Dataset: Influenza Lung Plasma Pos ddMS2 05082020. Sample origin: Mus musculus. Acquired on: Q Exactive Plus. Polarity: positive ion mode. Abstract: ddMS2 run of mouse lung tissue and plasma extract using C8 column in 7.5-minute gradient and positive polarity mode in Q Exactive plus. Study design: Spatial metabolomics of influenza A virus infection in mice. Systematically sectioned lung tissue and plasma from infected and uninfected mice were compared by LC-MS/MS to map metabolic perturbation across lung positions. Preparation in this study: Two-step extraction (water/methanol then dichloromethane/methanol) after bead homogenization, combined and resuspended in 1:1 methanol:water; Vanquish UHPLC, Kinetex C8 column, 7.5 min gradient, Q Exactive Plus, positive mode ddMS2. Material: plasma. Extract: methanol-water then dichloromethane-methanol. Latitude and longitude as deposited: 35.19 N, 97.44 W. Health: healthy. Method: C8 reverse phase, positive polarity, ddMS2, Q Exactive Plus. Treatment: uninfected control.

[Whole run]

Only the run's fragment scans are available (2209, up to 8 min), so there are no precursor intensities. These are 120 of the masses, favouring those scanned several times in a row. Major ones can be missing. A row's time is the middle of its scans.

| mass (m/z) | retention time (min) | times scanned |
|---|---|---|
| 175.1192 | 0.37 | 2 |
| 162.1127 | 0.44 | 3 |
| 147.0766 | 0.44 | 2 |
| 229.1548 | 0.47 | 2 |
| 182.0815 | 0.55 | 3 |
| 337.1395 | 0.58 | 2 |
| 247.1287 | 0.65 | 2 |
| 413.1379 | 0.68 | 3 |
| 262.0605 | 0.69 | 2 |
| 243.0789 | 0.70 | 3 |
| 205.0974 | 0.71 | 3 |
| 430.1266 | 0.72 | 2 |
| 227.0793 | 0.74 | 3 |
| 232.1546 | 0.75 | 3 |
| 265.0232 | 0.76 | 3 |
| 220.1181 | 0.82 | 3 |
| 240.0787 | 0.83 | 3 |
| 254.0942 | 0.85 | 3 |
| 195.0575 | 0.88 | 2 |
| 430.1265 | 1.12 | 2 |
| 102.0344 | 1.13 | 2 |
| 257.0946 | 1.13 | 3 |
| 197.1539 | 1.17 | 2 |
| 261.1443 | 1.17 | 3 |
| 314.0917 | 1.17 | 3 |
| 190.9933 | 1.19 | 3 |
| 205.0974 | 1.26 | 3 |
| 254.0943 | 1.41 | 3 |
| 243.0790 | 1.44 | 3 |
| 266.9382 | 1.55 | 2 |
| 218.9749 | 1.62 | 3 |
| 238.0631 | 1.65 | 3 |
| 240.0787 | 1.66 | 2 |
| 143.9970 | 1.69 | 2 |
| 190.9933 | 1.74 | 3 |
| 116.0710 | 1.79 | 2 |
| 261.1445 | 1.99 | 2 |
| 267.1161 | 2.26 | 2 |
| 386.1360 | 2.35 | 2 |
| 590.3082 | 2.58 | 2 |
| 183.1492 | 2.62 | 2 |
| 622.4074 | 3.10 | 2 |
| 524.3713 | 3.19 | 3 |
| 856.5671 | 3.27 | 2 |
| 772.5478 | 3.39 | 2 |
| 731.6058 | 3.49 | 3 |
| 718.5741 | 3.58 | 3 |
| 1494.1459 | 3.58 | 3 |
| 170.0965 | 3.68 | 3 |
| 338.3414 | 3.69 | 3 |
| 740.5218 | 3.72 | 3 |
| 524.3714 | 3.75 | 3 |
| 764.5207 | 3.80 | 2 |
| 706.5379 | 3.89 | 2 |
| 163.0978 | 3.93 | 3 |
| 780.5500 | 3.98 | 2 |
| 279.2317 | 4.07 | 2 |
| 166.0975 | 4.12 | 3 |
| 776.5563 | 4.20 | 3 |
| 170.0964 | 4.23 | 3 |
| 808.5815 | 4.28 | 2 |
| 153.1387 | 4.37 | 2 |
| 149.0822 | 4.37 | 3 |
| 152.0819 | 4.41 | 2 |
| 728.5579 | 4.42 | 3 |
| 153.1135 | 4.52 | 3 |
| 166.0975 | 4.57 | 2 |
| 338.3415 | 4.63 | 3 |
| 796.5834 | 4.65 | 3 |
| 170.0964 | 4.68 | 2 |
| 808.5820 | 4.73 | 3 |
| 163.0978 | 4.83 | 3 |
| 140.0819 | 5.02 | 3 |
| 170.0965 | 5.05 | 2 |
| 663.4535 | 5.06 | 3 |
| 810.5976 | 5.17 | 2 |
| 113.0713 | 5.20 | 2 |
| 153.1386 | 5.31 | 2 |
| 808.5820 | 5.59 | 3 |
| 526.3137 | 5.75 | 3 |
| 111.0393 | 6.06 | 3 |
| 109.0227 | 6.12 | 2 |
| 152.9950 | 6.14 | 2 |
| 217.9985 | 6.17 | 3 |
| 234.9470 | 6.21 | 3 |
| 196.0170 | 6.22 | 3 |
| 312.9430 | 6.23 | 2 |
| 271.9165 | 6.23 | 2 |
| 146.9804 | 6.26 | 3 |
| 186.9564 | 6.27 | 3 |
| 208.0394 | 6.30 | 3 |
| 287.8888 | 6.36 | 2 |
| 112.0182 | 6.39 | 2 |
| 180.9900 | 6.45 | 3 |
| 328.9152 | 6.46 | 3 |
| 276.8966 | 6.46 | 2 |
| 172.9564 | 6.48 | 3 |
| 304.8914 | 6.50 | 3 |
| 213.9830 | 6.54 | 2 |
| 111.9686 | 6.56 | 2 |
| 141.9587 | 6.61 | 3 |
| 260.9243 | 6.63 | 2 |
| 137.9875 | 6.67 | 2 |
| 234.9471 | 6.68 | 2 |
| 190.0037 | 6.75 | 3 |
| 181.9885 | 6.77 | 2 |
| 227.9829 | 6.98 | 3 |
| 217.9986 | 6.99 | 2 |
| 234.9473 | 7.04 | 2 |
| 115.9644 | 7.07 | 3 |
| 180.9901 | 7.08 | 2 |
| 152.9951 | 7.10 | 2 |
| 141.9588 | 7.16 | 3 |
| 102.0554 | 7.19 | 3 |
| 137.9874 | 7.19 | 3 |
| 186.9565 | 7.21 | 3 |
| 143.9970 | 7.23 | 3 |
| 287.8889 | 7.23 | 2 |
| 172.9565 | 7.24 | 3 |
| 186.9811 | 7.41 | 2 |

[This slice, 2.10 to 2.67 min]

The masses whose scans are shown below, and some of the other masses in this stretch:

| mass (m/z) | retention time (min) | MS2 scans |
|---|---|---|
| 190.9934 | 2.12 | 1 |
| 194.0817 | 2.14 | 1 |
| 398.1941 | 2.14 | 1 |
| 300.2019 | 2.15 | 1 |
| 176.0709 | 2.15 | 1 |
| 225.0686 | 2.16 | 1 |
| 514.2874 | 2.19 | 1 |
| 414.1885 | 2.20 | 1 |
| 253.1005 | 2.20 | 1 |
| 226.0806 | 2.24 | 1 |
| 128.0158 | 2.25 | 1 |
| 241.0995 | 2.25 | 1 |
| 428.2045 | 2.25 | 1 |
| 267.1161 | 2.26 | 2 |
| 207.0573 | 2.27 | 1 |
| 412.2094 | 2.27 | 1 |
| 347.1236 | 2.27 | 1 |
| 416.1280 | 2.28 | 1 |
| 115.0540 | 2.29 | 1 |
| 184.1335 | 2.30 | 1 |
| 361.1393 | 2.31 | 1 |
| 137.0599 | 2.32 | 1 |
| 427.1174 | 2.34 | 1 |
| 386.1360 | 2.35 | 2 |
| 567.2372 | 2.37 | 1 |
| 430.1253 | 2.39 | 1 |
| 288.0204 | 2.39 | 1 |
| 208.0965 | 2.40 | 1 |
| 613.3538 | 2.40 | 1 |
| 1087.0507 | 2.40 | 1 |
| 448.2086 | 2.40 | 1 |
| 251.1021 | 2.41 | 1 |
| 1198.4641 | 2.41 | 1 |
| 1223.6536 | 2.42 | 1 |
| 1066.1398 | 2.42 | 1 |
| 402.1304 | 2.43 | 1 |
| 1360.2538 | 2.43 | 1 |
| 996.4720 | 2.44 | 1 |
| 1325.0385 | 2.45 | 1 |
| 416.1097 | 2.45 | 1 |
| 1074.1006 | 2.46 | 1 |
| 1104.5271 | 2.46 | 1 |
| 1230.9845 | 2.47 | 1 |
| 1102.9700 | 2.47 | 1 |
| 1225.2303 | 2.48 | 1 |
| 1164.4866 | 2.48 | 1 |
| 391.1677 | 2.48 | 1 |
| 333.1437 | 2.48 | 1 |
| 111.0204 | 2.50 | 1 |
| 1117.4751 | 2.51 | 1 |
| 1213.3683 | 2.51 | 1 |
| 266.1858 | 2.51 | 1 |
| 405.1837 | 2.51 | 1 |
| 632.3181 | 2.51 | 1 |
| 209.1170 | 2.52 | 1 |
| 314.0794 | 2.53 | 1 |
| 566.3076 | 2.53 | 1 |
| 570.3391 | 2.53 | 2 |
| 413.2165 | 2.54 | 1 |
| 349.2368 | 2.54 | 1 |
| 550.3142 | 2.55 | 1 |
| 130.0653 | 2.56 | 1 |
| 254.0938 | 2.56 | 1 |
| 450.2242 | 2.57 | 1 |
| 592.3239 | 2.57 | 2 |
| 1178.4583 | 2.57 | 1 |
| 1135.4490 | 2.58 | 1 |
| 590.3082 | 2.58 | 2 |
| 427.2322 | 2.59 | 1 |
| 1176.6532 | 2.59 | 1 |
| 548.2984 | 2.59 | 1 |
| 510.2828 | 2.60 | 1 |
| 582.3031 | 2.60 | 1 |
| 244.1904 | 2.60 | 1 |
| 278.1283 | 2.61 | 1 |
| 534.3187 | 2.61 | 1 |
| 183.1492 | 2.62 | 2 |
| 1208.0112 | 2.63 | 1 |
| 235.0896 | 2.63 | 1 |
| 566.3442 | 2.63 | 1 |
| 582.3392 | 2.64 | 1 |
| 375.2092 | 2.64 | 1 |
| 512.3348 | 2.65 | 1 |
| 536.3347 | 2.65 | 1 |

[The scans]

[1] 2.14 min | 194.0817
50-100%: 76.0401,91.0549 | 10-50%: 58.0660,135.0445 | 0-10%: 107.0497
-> C10H11NO3, seen as [M+H]+; assigned to Phenylacetylglycine, O=C(O)CNC(=O)Cc1ccccc1. Estimated probability 0.93. Likely class: Carboxylic acids and derivatives.
Assigned peaks: m/z 135.0445 C8H7O2+ | m/z 107.0497 C7H7O+ | m/z 91.0549 C7H7+ benzyl/tropylium | m/z 76.0401 C2H6NO2+ | m/z 58.0660 C3H8N+
Candidates for C10H11NO3 [M+H]+, with the chance of each: 0.93 Phenylacetylglycine, O=C(O)CNC(=O)Cc1ccccc1 | 0.07 none of these

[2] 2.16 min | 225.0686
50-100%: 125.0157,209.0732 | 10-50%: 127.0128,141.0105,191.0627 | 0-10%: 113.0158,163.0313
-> Tentative composition C12H14ClO2+. Another ion of the same compound would help confirm this. Estimated probability 0.69.
Assigned peaks: m/z 163.0313 C10H8Cl+ | m/z 141.0105 C7H6ClO+ | m/z 125.0157 C7H6Cl+ | m/z 113.0158 C6H6Cl+

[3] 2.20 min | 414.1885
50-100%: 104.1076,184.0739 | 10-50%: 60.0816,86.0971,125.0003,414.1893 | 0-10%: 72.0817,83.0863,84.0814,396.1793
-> Tentatively the lipid LPC 8:1;O2 (C16H32NO9P, [M+H]+). Estimated probability 0.90.
Assigned peaks: m/z 414.1893 precursor | m/z 396.1793 C16H31NO8P+ | m/z 184.0739 C5H15NO4P+ | m/z 125.0003 C2H6O4P+ | m/z 104.1076 C5H14NO+ | m/z 86.0971 C5H12N+ | m/z 84.0814 C5H10N+ | m/z 83.0863 C6H11+ | m/z 72.0817 C4H10N+ | m/z 60.0816 C3H10N+

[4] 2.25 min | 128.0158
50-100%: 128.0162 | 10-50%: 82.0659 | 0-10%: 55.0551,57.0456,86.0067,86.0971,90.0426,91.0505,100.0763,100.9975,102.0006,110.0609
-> Unassigned.

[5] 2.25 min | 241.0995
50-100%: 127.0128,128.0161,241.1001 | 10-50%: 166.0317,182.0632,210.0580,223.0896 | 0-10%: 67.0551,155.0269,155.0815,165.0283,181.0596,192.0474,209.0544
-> Reads as iron adduct ion (FeC10H21N2O+). Estimated probability 0.90.

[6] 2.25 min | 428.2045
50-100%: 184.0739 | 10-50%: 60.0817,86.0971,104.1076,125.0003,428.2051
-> Likely the lipid LPC 9:1;O2 (C17H34NO9P, [M+H]+). Estimated probability 0.78.
Assigned peaks: m/z 428.2051 precursor | m/z 184.0739 C5H15NO4P+ | m/z 125.0003 C2H6O4P+ | m/z 104.1076 C5H14NO+ | m/z 86.0971 C5H12N+ | m/z 60.0817 C3H10N+

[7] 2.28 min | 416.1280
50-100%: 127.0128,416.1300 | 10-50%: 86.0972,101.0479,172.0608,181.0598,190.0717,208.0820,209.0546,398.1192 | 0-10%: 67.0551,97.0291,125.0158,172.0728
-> Precursor loses H2O to 398.1192. Ranked ion formulas (unconfirmed): C14H23N3NaO10+, score 0.77. The first would be C14H23N3O10 as [M+Na]+. If C14H23N3NaO10+: fragments: 398.1192 C14H21N3NaO9+, 209.0546 C7H10N2NaO4+, 208.0820 C7H14NO6+, 190.0717 C7H12NO5+, 181.0598 C6H10N2NaO3+, 172.0728 C6H10N3O3+, 172.0608 C7H10NO4+, 127.0128 C2H4N2NaO3+, 97.0291 C5H5O2+, 86.0972 C5H12N+, 67.0551 C5H7+.

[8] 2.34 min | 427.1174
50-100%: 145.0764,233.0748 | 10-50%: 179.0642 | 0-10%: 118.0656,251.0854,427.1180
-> Ranked ion formulas (unconfirmed): C18H23N2O8S+, score 0.67. The first would be C18H22N2O8S as [M+H]+. If C18H23N2O8S+: assigned product ions: 251.0854 C12H15N2O2S+, 233.0748 C12H13N2OS+, 179.0642 C9H11N2S+, 145.0764 C9H9N2+, 118.0656 C8H8N+.

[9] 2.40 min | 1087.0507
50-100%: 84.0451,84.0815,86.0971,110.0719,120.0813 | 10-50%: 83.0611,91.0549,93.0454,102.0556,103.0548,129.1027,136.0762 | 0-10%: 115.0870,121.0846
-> Low-mass fragments fit 120.0813 C8H10N+, 115.0870 C5H11N2O+, 110.0719 C5H8N3+, 103.0548 C8H7+, 102.0556 C4H8NO2+, 93.0454 C5H5N2+, 91.0549 C7H7+, 86.0971 C5H12N+, 84.0815 C5H10N+, 84.0451 C4H6NO+, 83.0611 C4H7N2+. Commonly read as 120.0813 (phenylalanine immonium), 110.0719 (histidine immonium), 91.0549 (benzyl or tropylium), though other structures fit.

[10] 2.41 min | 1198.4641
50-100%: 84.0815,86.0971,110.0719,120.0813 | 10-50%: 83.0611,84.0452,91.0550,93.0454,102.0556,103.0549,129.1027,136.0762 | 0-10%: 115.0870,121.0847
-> Low-mass fragments fit 120.0813 C8H10N+, 115.0870 C5H11N2O+, 110.0719 C5H8N3+, 103.0549 C8H7+, 102.0556 C4H8NO2+, 93.0454 C5H5N2+, 91.0550 C7H7+, 86.0971 C5H12N+, 84.0815 C5H10N+, 84.0452 C4H6NO+, 83.0611 C4H7N2+. Commonly read as 120.0813 (phenylalanine immonium), 110.0719 (histidine immonium), 91.0550 (benzyl or tropylium), though other structures fit.

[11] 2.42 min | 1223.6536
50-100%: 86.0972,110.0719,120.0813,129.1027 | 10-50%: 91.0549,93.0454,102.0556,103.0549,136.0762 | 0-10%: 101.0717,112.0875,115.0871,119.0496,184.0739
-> Low-mass fragments fit 120.0813 C8H10N+, 115.0871 C5H11N2O+, 112.0875 C5H10N3+, 110.0719 C5H8N3+, 103.0549 C8H7+, 102.0556 C4H8NO2+, 101.0717 C4H9N2O+, 93.0454 C5H5N2+, 91.0549 C7H7+, 86.0972 C5H12N+. Commonly read as 120.0813 (phenylalanine immonium), 110.0719 (histidine immonium), 91.0549 (benzyl or tropylium), though other structures fit.

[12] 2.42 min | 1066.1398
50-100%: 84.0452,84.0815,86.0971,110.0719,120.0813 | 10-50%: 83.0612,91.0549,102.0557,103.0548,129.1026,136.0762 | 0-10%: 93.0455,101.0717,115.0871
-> Low-mass fragments fit 120.0813 C8H10N+, 115.0871 C5H11N2O+, 110.0719 C5H8N3+, 103.0548 C8H7+, 102.0557 C4H8NO2+, 101.0717 C4H9N2O+, 93.0455 C5H5N2+, 91.0549 C7H7+, 86.0971 C5H12N+, 84.0815 C5H10N+, 84.0452 C4H6NO+, 83.0612 C4H7N2+. Commonly read as 120.0813 (phenylalanine immonium), 110.0719 (histidine immonium), 91.0549 (benzyl or tropylium), though other structures fit.

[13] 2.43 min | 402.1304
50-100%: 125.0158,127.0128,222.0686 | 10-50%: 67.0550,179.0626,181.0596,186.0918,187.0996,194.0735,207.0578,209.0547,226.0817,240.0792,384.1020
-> Precursor loses C6H10O5 to 240.0792, C6H12O6 to 222.0686. Low-mass fragments fit 67.0550 C5H7+.

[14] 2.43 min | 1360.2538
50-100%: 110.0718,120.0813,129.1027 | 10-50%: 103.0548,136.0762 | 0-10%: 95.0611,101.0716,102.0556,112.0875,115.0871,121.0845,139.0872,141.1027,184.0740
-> Low-mass fragments fit 139.0872 C7H11N2O+, 120.0813 C8H10N+, 115.0871 C5H11N2O+, 112.0875 C5H10N3+, 110.0718 C5H8N3+, 103.0548 C8H7+, 102.0556 C4H8NO2+, 101.0716 C4H9N2O+, 95.0611 C5H7N2+. Commonly read as 120.0813 (phenylalanine immonium), 110.0718 (histidine immonium), though other structures fit.

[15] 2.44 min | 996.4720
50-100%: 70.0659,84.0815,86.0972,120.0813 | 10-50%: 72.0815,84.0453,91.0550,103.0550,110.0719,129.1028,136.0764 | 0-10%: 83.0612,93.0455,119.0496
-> Low-mass fragments fit 136.0764 C8H10NO+, 129.1028 C6H13N2O+, 120.0813 C8H10N+, 110.0719 C5H8N3+, 103.0550 C8H7+, 93.0455 C5H5N2+, 91.0550 C7H7+, 86.0972 C5H12N+, 84.0815 C5H10N+, 84.0453 C4H6NO+, 83.0612 C4H7N2+, 72.0815 C4H10N+, 70.0659 C4H8N+. Commonly read as 136.0764 (tyrosine immonium), 120.0813 (phenylalanine immonium), 110.0719 (histidine immonium), though other structures fit.

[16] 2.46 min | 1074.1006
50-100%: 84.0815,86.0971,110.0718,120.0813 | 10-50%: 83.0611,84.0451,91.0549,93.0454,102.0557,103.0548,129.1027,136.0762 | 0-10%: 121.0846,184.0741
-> Low-mass fragments fit 120.0813 C8H10N+, 110.0718 C5H8N3+, 103.0548 C8H7+, 102.0557 C4H8NO2+, 93.0454 C5H5N2+, 91.0549 C7H7+, 86.0971 C5H12N+, 84.0815 C5H10N+, 84.0451 C4H6NO+, 83.0611 C4H7N2+. Commonly read as 120.0813 (phenylalanine immonium), 110.0718 (histidine immonium), 91.0549 (benzyl or tropylium), though other structures fit.

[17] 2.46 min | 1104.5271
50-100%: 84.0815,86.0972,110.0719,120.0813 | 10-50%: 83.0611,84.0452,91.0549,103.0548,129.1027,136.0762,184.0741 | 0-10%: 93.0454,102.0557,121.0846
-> Low-mass fragments fit 120.0813 C8H10N+, 110.0719 C5H8N3+, 103.0548 C8H7+, 102.0557 C4H8NO2+, 93.0454 C5H5N2+, 91.0549 C7H7+, 86.0972 C5H12N+, 84.0815 C5H10N+, 84.0452 C4H6NO+, 83.0611 C4H7N2+. Commonly read as 120.0813 (phenylalanine immonium), 110.0719 (histidine immonium), 91.0549 (benzyl or tropylium), though other structures fit.

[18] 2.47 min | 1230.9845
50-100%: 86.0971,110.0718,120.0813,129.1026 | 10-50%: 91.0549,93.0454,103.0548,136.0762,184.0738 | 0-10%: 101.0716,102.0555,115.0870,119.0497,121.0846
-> Low-mass fragments fit 120.0813 C8H10N+, 115.0870 C5H11N2O+, 110.0718 C5H8N3+, 103.0548 C8H7+, 102.0555 C4H8NO2+, 101.0716 C4H9N2O+, 93.0454 C5H5N2+, 91.0549 C7H7+, 86.0971 C5H12N+. Commonly read as 120.0813 (phenylalanine immonium), 110.0718 (histidine immonium), 91.0549 (benzyl or tropylium), though other structures fit.

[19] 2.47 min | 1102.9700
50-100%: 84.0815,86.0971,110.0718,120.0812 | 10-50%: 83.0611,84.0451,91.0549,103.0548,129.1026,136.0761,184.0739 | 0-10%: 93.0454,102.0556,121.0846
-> Low-mass fragments fit 120.0812 C8H10N+, 110.0718 C5H8N3+, 103.0548 C8H7+, 102.0556 C4H8NO2+, 93.0454 C5H5N2+, 91.0549 C7H7+, 86.0971 C5H12N+, 84.0815 C5H10N+, 84.0451 C4H6NO+, 83.0611 C4H7N2+. Commonly read as 120.0812 (phenylalanine immonium), 110.0718 (histidine immonium), 91.0549 (benzyl or tropylium), though other structures fit.

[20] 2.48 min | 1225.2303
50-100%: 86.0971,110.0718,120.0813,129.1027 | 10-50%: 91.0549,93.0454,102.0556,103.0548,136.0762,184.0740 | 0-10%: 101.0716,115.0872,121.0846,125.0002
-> Low-mass fragments fit 120.0813 C8H10N+, 115.0872 C5H11N2O+, 110.0718 C5H8N3+, 103.0548 C8H7+, 102.0556 C4H8NO2+, 101.0716 C4H9N2O+, 93.0454 C5H5N2+, 91.0549 C7H7+, 86.0971 C5H12N+. Commonly read as 120.0813 (phenylalanine immonium), 110.0718 (histidine immonium), 91.0549 (benzyl or tropylium), though other structures fit.

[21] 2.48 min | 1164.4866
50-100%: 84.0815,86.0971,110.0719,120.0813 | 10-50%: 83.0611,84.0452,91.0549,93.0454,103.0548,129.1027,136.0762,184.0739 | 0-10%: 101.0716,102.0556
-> Low-mass fragments fit 120.0813 C8H10N+, 110.0719 C5H8N3+, 103.0548 C8H7+, 102.0556 C4H8NO2+, 101.0716 C4H9N2O+, 93.0454 C5H5N2+, 91.0549 C7H7+, 86.0971 C5H12N+, 84.0815 C5H10N+, 84.0452 C4H6NO+, 83.0611 C4H7N2+. Commonly read as 120.0813 (phenylalanine immonium), 110.0719 (histidine immonium), 91.0549 (benzyl or tropylium), though other structures fit.

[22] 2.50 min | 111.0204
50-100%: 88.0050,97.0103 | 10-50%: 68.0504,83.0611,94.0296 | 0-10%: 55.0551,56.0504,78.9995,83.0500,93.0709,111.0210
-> No annotation.

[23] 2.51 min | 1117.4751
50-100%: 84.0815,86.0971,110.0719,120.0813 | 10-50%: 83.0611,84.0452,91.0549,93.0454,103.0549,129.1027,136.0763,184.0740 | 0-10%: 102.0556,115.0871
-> Low-mass fragments fit 136.0763 C8H10NO+, 120.0813 C8H10N+, 115.0871 C5H11N2O+, 110.0719 C5H8N3+, 103.0549 C8H7+, 102.0556 C4H8NO2+, 93.0454 C5H5N2+, 91.0549 C7H7+, 86.0971 C5H12N+, 84.0815 C5H10N+, 84.0452 C4H6NO+, 83.0611 C4H7N2+. Commonly read as 136.0763 (tyrosine immonium), 120.0813 (phenylalanine immonium), 110.0719 (histidine immonium), though other structures fit.

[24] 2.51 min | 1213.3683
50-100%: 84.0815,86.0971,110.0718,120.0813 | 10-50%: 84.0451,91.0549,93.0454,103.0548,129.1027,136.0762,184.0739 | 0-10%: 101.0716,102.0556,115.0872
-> Low-mass fragments fit 120.0813 C8H10N+, 115.0872 C5H11N2O+, 110.0718 C5H8N3+, 103.0548 C8H7+, 102.0556 C4H8NO2+, 101.0716 C4H9N2O+, 93.0454 C5H5N2+, 91.0549 C7H7+, 86.0971 C5H12N+, 84.0815 C5H10N+, 84.0451 C4H6NO+. Commonly read as 120.0813 (phenylalanine immonium), 110.0718 (histidine immonium), 91.0549 (benzyl or tropylium), though other structures fit.

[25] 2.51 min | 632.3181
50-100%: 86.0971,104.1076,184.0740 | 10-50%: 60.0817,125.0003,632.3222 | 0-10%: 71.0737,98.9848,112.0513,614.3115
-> Low-mass fragments fit 112.0513 C4H6N3O+, 104.1076 C5H14NO+, 86.0971 C5H12N+, 60.0817 C3H10N+. Commonly read as 104.1076 (choline), though other structures fit.

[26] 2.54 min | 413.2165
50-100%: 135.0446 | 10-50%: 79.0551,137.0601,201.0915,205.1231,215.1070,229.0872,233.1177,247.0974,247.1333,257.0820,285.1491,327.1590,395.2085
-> Tentative composition C21H33O8+. Estimated probability 0.78.
Assigned peaks: m/z 395.2085 C21H31O7+ | m/z 285.1491 C18H21O3+ | m/z 247.1333 C15H19O3+ | m/z 233.1177 C14H17O3+ | m/z 215.1070 C14H15O2+ | m/z 205.1231 C13H17O2+ | m/z 201.0915 C13H13O2+ | m/z 137.0601 C8H9O2+ | m/z 135.0446 C8H7O2+ | m/z 79.0551 C6H7+

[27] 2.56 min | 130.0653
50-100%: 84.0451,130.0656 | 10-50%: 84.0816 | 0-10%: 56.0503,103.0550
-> Ion formula C9H8N+; adduct and structure open. May be an in-source fragment.

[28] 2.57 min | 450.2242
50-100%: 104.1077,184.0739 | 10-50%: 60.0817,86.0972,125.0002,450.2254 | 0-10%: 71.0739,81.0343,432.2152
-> Ranked ion formulas (unconfirmed): C20H37NO8P+, score 0.73; C25H33NNaO5+, score 0.08. The first would be C20H36NO8P as [M+H]+. If C20H37NO8P+: assigned ions: 432.2152 C20H35NO7P+, 184.0739 C5H15NO4P+, 125.0002 C2H6O4P+, 104.1077 C5H14NO+, 86.0972 C5H12N+, 81.0343 C5H5O+, 60.0817 C3H10N+.

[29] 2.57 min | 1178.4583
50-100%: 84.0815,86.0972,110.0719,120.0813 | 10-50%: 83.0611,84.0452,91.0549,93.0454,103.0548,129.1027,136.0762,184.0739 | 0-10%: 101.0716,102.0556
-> Low-mass fragments fit 136.0762 C8H10NO+, 120.0813 C8H10N+, 110.0719 C5H8N3+, 103.0548 C8H7+, 102.0556 C4H8NO2+, 101.0716 C4H9N2O+, 93.0454 C5H5N2+, 91.0549 C7H7+, 86.0972 C5H12N+, 84.0815 C5H10N+, 84.0452 C4H6NO+, 83.0611 C4H7N2+. Commonly read as 136.0762 (tyrosine immonium), 120.0813 (phenylalanine immonium), 110.0719 (histidine immonium), though other structures fit.

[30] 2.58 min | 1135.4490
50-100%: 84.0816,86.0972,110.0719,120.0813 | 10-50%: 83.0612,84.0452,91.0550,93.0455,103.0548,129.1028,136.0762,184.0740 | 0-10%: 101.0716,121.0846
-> Low-mass fragments fit 129.1028 C6H13N2O+, 120.0813 C8H10N+, 110.0719 C5H8N3+, 103.0548 C8H7+, 101.0716 C4H9N2O+, 93.0455 C5H5N2+, 91.0550 C7H7+, 86.0972 C5H12N+, 84.0816 C5H10N+, 84.0452 C4H6NO+, 83.0612 C4H7N2+. Commonly read as 120.0813 (phenylalanine immonium), 110.0719 (histidine immonium), 91.0550 (benzyl or tropylium), though other structures fit.

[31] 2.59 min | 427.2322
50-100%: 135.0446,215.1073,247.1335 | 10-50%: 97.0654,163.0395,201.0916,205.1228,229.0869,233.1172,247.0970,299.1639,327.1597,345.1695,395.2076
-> Tentative composition C22H35O8+. Estimated probability 0.52.
Assigned peaks: m/z 395.2076 C21H31O7+ | m/z 327.1597 C20H23O4+ | m/z 247.1335 C15H19O3+ | m/z 229.0869 C14H13O3+ | m/z 215.1073 C14H15O2+ | m/z 205.1228 C13H17O2+ | m/z 201.0916 C13H13O2+ | m/z 163.0395 C9H7O3+ | m/z 135.0446 C8H7O2+ | m/z 97.0654 C6H9O+

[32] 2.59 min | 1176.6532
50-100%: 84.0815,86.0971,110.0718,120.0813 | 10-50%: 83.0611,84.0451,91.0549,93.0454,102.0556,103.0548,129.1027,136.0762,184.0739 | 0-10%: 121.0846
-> Low-mass fragments fit 120.0813 C8H10N+, 110.0718 C5H8N3+, 103.0548 C8H7+, 102.0556 C4H8NO2+, 93.0454 C5H5N2+, 91.0549 C7H7+, 86.0971 C5H12N+, 84.0815 C5H10N+, 84.0451 C4H6NO+, 83.0611 C4H7N2+. Commonly read as 120.0813 (phenylalanine immonium), 110.0718 (histidine immonium), 91.0549 (benzyl or tropylium), though other structures fit.

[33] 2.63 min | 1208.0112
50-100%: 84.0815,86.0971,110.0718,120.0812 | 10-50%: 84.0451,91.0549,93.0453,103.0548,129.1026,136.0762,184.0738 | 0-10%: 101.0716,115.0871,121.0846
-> Low-mass fragments fit 120.0812 C8H10N+, 115.0871 C5H11N2O+, 110.0718 C5H8N3+, 103.0548 C8H7+, 101.0716 C4H9N2O+, 93.0453 C5H5N2+, 91.0549 C7H7+, 86.0971 C5H12N+, 84.0815 C5H10N+, 84.0451 C4H6NO+. Commonly read as 120.0812 (phenylalanine immonium), 110.0718 (histidine immonium), 91.0549 (benzyl or tropylium), though other structures fit.

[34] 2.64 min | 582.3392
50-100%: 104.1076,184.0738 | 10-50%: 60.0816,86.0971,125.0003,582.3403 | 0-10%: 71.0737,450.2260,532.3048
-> Ranked ion formulas (unconfirmed): C27H53NO10P+, score 0.66; C32H49NNaO7+, score 0.29. The first would be C27H52NO10P as [M+H]+. If C27H53NO10P+: assigned ions: 532.3048 C26H47NO8P+, 450.2260 C20H37NO8P+, 184.0738 C5H15NO4P+, 125.0003 C2H6O4P+, 104.1076 C5H14NO+, 86.0971 C5H12N+, 60.0816 C3H10N+.

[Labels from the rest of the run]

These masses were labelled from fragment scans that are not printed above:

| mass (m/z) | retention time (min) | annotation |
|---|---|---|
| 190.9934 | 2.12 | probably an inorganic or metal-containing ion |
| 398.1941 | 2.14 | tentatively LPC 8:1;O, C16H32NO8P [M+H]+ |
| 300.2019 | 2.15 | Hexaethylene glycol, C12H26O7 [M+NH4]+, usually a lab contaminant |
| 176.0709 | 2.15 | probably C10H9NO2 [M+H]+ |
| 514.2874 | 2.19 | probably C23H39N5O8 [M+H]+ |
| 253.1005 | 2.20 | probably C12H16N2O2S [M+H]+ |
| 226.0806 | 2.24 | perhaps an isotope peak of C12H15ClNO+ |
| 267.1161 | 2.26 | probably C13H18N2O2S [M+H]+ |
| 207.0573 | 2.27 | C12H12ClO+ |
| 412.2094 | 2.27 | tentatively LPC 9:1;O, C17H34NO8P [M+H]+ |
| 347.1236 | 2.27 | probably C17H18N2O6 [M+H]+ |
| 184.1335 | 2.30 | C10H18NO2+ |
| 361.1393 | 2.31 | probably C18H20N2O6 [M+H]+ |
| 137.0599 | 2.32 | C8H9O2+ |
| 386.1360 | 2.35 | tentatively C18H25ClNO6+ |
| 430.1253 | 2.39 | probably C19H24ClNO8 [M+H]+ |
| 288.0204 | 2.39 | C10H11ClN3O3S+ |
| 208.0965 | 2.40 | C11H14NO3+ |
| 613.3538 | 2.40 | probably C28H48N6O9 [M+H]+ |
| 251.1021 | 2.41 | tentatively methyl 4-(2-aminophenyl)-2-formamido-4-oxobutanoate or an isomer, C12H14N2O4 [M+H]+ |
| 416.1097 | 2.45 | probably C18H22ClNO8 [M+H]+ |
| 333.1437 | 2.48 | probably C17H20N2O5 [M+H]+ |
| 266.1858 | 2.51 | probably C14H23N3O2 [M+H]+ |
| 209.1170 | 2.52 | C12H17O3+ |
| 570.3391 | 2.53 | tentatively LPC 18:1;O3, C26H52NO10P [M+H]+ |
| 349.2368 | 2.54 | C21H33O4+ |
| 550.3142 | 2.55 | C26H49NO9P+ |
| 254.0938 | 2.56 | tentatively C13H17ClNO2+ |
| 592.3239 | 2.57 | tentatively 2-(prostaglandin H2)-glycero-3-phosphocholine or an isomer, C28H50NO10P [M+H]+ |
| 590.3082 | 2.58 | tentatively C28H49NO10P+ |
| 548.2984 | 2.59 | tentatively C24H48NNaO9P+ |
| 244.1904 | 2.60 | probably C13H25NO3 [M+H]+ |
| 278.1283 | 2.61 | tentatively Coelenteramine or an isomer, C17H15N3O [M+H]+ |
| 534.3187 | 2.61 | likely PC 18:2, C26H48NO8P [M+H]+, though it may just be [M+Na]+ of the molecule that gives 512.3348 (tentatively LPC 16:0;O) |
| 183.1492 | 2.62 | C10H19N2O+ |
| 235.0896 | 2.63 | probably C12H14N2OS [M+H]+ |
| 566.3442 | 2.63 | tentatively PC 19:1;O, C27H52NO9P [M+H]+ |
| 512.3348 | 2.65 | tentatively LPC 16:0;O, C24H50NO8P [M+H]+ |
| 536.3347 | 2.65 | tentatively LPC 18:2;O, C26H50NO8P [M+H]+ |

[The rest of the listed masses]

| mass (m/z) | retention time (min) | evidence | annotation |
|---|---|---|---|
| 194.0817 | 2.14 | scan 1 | Phenylacetylglycine, C10H11NO3 [M+H]+ |
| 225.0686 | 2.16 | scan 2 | tentatively C12H14ClO2+ |
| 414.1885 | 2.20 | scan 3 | tentatively LPC 8:1;O2, C16H32NO9P [M+H]+ |
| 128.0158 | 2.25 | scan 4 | unassigned |
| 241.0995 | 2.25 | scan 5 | probably an iron adduct ion |
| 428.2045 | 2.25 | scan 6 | likely LPC 9:1;O2, C17H34NO9P [M+H]+ |
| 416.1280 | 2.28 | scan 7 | unassigned |
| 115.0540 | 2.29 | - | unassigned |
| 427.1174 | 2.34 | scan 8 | unassigned |
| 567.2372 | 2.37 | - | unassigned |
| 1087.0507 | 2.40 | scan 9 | unassigned |
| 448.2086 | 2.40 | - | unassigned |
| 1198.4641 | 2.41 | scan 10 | unassigned |
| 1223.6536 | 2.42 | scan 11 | unassigned |
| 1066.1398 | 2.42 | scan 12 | unassigned |
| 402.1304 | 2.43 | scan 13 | unassigned |
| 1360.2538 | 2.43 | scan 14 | unassigned |
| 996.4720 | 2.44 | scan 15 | unassigned |
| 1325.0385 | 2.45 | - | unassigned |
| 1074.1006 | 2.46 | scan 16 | unassigned |
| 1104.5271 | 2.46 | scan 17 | unassigned |
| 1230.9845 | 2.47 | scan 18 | unassigned |
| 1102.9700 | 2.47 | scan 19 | unassigned |
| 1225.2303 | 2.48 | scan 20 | unassigned |
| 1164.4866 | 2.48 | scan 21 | unassigned |
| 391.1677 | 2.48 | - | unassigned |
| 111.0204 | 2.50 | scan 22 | unassigned |
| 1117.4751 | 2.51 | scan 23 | unassigned |
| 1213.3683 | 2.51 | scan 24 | unassigned |
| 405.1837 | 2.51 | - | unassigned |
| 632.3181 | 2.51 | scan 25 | unassigned |
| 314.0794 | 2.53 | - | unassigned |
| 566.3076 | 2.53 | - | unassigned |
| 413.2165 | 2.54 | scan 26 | tentatively C21H33O8+ |
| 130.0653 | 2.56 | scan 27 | probably C9H8N+ |
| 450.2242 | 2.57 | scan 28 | unassigned |
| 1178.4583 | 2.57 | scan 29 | unassigned |
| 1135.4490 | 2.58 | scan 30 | unassigned |
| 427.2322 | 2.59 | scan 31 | tentatively C22H35O8+ |
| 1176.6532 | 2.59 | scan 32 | unassigned |
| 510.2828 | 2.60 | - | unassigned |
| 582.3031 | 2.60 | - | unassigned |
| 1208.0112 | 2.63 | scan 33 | unassigned |
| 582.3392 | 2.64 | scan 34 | unassigned |
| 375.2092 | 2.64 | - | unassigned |